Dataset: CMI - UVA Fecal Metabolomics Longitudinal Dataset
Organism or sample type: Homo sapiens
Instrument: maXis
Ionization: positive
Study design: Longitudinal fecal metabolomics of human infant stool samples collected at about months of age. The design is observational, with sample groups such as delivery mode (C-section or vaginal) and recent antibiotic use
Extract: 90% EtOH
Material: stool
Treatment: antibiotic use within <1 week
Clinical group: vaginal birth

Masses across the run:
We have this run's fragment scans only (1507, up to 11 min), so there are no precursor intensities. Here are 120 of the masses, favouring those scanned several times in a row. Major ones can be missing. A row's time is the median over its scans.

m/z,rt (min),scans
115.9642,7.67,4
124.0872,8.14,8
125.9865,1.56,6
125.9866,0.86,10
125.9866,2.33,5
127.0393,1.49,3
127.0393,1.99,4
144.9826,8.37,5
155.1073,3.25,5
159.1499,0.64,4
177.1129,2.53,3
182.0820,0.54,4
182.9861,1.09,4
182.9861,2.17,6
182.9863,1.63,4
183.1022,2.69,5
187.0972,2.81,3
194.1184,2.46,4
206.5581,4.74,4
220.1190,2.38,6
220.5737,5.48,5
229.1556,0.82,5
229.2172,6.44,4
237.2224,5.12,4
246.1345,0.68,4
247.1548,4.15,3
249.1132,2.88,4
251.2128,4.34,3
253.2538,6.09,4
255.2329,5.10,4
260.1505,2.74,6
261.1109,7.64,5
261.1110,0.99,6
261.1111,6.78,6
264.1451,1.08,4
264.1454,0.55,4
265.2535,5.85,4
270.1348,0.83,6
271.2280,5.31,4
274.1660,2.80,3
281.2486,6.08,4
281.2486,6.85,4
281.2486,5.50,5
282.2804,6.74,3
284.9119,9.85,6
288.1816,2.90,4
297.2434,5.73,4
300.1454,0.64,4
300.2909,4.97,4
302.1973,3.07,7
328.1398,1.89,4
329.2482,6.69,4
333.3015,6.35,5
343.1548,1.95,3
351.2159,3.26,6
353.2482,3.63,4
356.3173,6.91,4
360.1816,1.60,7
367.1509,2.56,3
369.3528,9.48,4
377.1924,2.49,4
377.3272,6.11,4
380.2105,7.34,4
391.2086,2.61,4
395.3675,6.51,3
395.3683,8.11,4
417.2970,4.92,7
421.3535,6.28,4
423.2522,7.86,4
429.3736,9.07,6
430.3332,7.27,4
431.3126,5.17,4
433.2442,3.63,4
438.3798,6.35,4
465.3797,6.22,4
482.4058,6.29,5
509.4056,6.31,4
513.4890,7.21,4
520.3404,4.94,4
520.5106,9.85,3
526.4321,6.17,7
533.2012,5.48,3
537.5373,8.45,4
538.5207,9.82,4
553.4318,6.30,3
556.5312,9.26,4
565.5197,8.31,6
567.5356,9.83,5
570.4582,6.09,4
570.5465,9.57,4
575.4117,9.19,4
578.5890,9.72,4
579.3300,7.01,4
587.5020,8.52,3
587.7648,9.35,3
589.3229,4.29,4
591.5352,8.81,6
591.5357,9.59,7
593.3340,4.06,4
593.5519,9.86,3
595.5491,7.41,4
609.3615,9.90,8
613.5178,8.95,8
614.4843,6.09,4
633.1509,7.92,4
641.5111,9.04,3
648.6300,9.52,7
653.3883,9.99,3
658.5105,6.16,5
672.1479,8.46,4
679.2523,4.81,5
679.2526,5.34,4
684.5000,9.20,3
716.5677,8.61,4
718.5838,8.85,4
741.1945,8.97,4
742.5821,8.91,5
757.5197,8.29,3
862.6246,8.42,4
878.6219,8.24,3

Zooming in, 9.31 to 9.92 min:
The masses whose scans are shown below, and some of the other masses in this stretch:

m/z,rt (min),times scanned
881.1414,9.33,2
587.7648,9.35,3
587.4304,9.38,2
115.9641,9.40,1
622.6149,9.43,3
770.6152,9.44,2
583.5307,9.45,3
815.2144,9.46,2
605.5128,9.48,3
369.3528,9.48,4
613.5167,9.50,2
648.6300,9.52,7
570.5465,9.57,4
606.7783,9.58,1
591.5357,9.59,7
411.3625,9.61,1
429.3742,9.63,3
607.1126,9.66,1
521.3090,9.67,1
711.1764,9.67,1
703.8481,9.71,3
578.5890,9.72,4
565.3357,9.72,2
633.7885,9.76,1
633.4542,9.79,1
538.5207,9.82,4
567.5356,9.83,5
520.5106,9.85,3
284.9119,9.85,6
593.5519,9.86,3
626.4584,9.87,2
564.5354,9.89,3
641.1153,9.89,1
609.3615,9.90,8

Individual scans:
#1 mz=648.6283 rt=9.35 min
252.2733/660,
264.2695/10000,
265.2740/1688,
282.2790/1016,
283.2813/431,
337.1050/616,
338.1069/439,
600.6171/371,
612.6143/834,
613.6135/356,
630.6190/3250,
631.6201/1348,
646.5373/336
Fragments are those of a ceramide. Mass fits Cer 18:1;O2/24:1, C42H81NO3, as [M+H]+. Double-bond positions are not determined.
Annotated peaks:
- 264.2695 C18H34N+
- 282.2790 C18H36NO+
- 630.6190 C42H80NO2+

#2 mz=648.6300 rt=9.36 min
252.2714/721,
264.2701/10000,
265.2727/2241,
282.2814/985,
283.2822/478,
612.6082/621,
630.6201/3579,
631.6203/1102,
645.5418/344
Cer 18:1;O2/24:1, C42H81NO3, [M+H]+; ceramide by its class-specific fragments.
Annotated peaks:
- 612.6082 C42H78NO+
- 630.6201 C42H80NO2+

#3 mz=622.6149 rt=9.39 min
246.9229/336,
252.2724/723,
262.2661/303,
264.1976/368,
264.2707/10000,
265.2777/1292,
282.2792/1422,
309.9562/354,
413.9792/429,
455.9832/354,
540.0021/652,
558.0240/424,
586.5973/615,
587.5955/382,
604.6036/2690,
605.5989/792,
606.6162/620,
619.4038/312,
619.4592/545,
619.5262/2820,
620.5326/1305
ceramide; Cer 18:1;O2/22:0; C40H79NO3; [M+H]+.
Annotated peaks:
- 282.2792 C18H36NO+
- 604.6036 C40H78NO2+

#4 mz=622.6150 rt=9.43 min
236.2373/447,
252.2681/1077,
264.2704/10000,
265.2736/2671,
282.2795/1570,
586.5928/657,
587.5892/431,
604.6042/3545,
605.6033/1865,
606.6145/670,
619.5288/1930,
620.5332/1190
ceramide; Cer 18:1;O2/22:0; C40H79NO3; [M+H]+.
Annotated peaks:
- 236.2373 C16H30N+
- 252.2681 C17H34N+
- 282.2795 C18H36NO+
- 586.5928 C40H76NO+
- 604.6042 C40H78NO2+

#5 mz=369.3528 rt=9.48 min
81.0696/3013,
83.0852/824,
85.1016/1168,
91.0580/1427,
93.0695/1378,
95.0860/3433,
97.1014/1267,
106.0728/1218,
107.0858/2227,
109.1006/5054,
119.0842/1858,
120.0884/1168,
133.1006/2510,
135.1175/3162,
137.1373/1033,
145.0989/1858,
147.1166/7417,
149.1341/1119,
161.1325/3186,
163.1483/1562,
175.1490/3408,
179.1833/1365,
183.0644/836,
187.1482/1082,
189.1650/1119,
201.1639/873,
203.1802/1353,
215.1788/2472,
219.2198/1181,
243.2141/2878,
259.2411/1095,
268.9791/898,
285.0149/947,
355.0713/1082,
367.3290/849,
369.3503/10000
Ion formula C27H45+; adduct and structure open. Likely class: Steroids and steroid derivatives.
Annotated peaks:
- 81.0696 C6H9+
- 83.0852 C6H11+
- 85.1016 C6H13+
- 93.0695 C7H9+
- 95.0860 C7H11+
- 97.1014 C7H13+
- 107.0858 C8H11+
- 109.1006 C8H13+
- 133.1006 C10H13+
- 135.1175 C10H15+
- 147.1166 C11H15+
- 161.1325 C12H17+
- 163.1483 C12H19+
- 175.1490 C13H19+
- 187.1482 C14H19+
- 189.1650 C14H21+
- 201.1639 C15H21+
- 203.1802 C15H23+
- 215.1788 C16H23+
- 369.3503 C27H45+ precursor

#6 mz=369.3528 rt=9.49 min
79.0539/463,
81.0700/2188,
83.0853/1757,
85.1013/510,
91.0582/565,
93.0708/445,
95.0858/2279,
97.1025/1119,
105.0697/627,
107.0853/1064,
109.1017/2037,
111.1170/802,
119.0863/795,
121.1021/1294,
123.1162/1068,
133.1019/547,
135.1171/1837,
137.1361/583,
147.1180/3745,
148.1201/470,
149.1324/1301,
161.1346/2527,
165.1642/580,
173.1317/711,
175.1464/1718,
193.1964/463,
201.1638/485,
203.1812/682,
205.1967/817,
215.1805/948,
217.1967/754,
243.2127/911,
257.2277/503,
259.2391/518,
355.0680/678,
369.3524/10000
Ion formula C27H45+; adduct and structure open. Likely class: Steroids and steroid derivatives.
Structure candidates, most likely first:
- Cholestan-3-One, CC(C)CCCC(C)C1CCC2C3CCC4CC(=O)CCC4(C)C3CCC12C as [M+H-H2O]+ 0.18
- 5-beta-cholestan-3-beta,6-beta-diol, CC(C)CCCC(C)C1CCC2C3CC(O)C4CC(O)CCC4(C)C3CCC12C as [M+H-2H2O]+ 0.07
- 5beta-cholestane-3alpha,7alpha-diol, CC(C)CCCC(C)C1CCC2C3C(O)CC4CC(O)CCC4(C)C3CCC12C as [M+H-2H2O]+ 0.06
- 5alpha-Hydroxycholesterol, CC(C)CCCC(C)C1CCC2C3CCC4(O)CC(O)CCC4(C)C3CCC12C as [M+H-2H2O]+ 0.06
- CC(C)CCCC(C)C1CCC2C3CCC4CC(O)CC(O)C4(C)C3CCC12C as [M+H-2H2O]+ 0.05
- other 0.58
Annotated peaks:
- 79.0539 C6H7+
- 81.0700 C6H9+
- 83.0853 C6H11+
- 85.1013 C6H13+
- 93.0708 C7H9+
- 95.0858 C7H11+
- 105.0697 C8H9+
- 107.0853 C8H11+
- 109.1017 C8H13+
- 111.1170 C8H15+
- 119.0863 C9H11+
- 121.1021 C9H13+
- 123.1162 C9H15+
- 133.1019 C10H13+
- 135.1171 C10H15+
- 147.1180 C11H15+
- 149.1324 C11H17+
- 165.1642 C12H21+
- 201.1638 C15H21+
- 215.1805 C16H23+
- 257.2277 C19H29+
- 369.3524 C27H45+ precursor

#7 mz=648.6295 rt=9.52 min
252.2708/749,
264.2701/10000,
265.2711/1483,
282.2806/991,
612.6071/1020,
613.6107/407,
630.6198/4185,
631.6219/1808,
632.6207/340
Level 3: Cer 18:1;O2/24:1 | C42H81NO3 | [M+H]+.
Annotated peaks:
- 282.2806 C18H36NO+
- 612.6071 C42H78NO+
- 630.6198 C42H80NO2+

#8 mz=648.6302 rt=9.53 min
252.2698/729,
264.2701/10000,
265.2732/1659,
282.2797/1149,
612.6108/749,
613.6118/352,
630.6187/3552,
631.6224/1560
The fragments point to ceramide: Cer 18:1;O2/24:1, C42H81NO3, [M+H]+. Double-bond positions are not determined.
Annotated peaks:
- 252.2698 C17H34N+
- 282.2797 C18H36NO+
- 612.6108 C42H78NO+
- 630.6187 C42H80NO2+

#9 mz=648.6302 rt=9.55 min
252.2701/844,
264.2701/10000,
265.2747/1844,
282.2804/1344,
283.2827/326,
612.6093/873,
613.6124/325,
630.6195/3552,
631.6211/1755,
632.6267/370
The fragments point to ceramide: Cer 18:1;O2/24:1, C42H81NO3, [M+H]+.
Annotated peaks:
- 282.2804 C18H36NO+
- 612.6093 C42H78NO+
- 630.6195 C42H80NO2+

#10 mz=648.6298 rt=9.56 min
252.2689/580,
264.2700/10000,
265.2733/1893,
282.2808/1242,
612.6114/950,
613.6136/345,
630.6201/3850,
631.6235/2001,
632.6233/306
Lipid: Cer 18:1;O2/24:1 (C42H81NO3, [M+H]+).
Annotated peaks:
- 252.2689 C17H34N+
- 264.2700 C18H34N+
- 630.6201 C42H80NO2+

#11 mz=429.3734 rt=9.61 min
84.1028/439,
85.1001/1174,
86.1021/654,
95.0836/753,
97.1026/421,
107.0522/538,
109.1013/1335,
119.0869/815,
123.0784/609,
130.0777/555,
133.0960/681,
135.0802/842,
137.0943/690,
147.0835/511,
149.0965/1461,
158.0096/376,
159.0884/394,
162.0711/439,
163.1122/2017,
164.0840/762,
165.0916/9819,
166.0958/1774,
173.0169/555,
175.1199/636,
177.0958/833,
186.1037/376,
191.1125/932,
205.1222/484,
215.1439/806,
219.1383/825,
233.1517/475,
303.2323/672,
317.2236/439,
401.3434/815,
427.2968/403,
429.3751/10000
Ion formula C29H49O2+; adduct and structure open.
Annotated peaks:
- 109.1013 C8H13+
- 135.0802 C9H11O+
- 149.0965 C10H13O+
- 163.1122 C11H15O+
- 165.0916 C10H13O2+
- 205.1222 C13H17O2+
- 215.1439 C15H19O+
- 219.1383 C14H19O2+
- 303.2323 C20H31O2+
- 401.3434 C27H45O2+
- 429.3751 C29H49O2+ precursor

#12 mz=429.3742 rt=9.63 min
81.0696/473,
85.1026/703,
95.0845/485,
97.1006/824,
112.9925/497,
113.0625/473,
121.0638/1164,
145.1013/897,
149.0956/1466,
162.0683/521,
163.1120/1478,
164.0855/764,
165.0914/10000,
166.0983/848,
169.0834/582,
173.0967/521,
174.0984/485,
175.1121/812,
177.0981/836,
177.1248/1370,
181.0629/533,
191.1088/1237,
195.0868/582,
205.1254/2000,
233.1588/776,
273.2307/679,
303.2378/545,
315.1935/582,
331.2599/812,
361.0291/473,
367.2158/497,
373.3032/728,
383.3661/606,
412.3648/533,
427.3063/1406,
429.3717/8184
Ion formula C29H49O2+; adduct and structure open.
Annotated peaks:
- 81.0696 C6H9+
- 97.1006 C7H13+
- 145.1013 C11H13+
- 149.0956 C10H13O+
- 163.1120 C11H15O+
- 165.0914 C10H13O2+
- 173.0967 C12H13O+
- 175.1121 C12H15O+
- 429.3717 C29H49O2+ precursor

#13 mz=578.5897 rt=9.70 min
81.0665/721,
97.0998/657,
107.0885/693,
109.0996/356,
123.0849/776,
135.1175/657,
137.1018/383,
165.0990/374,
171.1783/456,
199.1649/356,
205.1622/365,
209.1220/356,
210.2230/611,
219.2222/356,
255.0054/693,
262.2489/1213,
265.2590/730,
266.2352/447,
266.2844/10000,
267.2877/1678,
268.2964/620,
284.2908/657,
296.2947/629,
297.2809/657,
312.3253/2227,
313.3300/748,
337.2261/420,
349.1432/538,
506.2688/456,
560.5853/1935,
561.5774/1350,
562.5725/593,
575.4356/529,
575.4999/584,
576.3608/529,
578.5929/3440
Ion formula C38H76NO2+; adduct and structure open.
Annotated peaks:
- 135.1175 C10H15+
- 266.2844 C18H36N+
- 296.2947 C19H38NO+
- 578.5929 C38H76NO2+ precursor

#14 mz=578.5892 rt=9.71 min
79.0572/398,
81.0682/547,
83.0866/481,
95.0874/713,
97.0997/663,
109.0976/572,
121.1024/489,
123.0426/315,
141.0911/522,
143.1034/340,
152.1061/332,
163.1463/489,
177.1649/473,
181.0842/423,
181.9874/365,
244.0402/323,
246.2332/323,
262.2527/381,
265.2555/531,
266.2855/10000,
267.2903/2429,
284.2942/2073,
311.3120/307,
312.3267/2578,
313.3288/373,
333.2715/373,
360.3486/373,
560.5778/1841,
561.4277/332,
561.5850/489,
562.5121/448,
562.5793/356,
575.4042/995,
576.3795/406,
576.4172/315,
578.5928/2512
Ion formula C38H76NO2+; adduct and structure open.
Structure candidates for C38H75NO2 [M+H]+, most likely first:
- N-[(E,2S,3R)-3-hydroxyoctadec-4-en-2-yl]icosanamide, CCCCCCCCCCCCCC=CC(O)C(C)NC(=O)CCCCCCCCCCCCCCCCCCC 0.22
- other 0.78
Annotated peaks:
- 83.0866 C6H11+
- 141.0911 C8H13O2+
- 177.1649 C13H21+
- 266.2855 C18H36N+
- 284.2942 C18H38NO+
- 312.3267 C20H42NO+
- 560.5778 C38H74NO+
- 578.5928 C38H76NO2+ precursor

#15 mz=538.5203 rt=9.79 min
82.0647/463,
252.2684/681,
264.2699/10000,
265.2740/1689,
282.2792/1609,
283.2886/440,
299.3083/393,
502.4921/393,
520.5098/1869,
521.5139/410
Cer 18:1;O2/16:0, C34H67NO3, [M+H]+; ceramide by its class-specific fragments. Double-bond positions are not determined.
Annotated peaks:
- 82.0647 C5H8N+
- 252.2684 C17H34N+
- 264.2699 C18H34N+
- 282.2792 C18H36NO+
- 520.5098 C34H66NO2+

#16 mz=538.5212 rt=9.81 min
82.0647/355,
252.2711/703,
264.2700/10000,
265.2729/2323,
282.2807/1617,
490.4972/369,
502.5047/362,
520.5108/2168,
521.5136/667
Fragments are those of a ceramide. Mass fits Cer 18:1;O2/16:0, C34H67NO3, as [M+H]+.
Annotated peaks:
- 264.2700 C18H34N+
- 282.2807 C18H36NO+
- 520.5108 C34H66NO2+

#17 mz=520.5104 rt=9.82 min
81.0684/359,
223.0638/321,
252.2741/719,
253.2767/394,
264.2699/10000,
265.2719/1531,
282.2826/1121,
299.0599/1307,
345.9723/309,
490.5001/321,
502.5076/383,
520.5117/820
Elutes with scan 15, and the two masses fit one molecule, C34H67NO3, as [M+H]+ there and [M+H-H2O]+ here. So this ion is probably C34H66NO2+.
Annotated peaks:
- 264.2699 C18H34N+
- 520.5117 C34H66NO2+ precursor

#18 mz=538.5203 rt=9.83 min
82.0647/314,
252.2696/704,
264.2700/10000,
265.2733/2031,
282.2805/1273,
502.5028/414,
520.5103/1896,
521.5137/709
The fragments point to ceramide: Cer 18:1;O2/16:0, C34H67NO3, [M+H]+. Double-bond positions are not determined.
Annotated peaks:
- 252.2696 C17H34N+
- 264.2700 C18H34N+
- 282.2805 C18H36NO+
- 520.5103 C34H66NO2+

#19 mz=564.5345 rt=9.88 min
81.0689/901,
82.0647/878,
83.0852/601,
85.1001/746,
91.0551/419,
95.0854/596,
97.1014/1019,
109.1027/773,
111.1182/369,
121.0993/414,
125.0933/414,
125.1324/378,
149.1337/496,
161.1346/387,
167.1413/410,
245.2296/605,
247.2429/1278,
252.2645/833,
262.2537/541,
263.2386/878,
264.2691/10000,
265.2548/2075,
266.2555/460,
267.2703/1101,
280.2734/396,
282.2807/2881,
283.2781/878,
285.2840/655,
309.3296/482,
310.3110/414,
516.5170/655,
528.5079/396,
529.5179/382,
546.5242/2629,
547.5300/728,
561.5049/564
ceramide; Cer 18:1;O2/18:1; C36H69NO3; [M+H]+. Double-bond positions are not determined.
Annotated peaks:
- 82.0647 C5H8N+
- 83.0852 C6H11+
- 91.0551 C7H7+
- 95.0854 C7H11+
- 97.1014 C7H13+
- 149.1337 C11H17+
- 247.2429 C18H31+
- 262.2537 C18H32N+
- 264.2691 C18H34N+
- 310.3110 C20H40NO+
- 546.5242 C36H68NO2+

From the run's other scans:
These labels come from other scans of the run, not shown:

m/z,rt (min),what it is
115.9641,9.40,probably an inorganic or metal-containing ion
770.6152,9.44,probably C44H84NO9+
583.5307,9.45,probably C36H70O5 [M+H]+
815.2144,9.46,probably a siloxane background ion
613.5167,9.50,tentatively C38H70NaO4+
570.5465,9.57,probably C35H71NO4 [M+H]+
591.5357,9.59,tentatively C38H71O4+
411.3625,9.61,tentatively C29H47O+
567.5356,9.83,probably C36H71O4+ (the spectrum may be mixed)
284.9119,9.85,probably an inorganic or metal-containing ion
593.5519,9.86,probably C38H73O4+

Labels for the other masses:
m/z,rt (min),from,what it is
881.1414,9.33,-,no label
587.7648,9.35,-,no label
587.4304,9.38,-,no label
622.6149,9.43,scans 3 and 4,"Cer 18:1;O2/22:0, C40H79NO3 [M+H]+"
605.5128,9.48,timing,probably [M+Na]+ of the molecule that gives 583.5307 (C36H70O5)
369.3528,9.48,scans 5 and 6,C27H45+
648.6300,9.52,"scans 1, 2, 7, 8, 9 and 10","Cer 18:1;O2/24:1, C42H81NO3 [M+H]+"
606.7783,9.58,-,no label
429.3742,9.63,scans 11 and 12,C29H49O2+
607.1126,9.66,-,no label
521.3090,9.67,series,"likely an ethoxylated polymer, one of a series 44.026 Da apart in neutral mass"
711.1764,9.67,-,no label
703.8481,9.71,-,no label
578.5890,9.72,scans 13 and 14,C38H76NO2+
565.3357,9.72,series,"likely an ethoxylated polymer, one of a series 44.026 Da apart in neutral mass"
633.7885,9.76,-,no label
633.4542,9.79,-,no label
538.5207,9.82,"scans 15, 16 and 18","Cer 18:1;O2/16:0, C34H67NO3 [M+H]+"
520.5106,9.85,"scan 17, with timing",probably [M+H-H2O]+ of the molecule that gives 538.5207 (Cer 18:1;O2/16:0)
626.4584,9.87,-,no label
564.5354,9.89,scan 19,"Cer 18:1;O2/18:1, C36H69NO3 [M+H]+"
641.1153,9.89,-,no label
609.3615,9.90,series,"likely an ethoxylated polymer, one of a series 44.026 Da apart in neutral mass"

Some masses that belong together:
- At 9.45 min, 2 masses probably come from one molecule, C36H70O5: 583.5307 [M+H]+ and 605.5128 [M+Na]+.
- At 9.82 min, 2 masses probably come from one molecule, Cer 18:1;O2/16:0 (C34H67NO3): 538.5207 [M+H]+ and 520.5106 [M+H-H2O]+.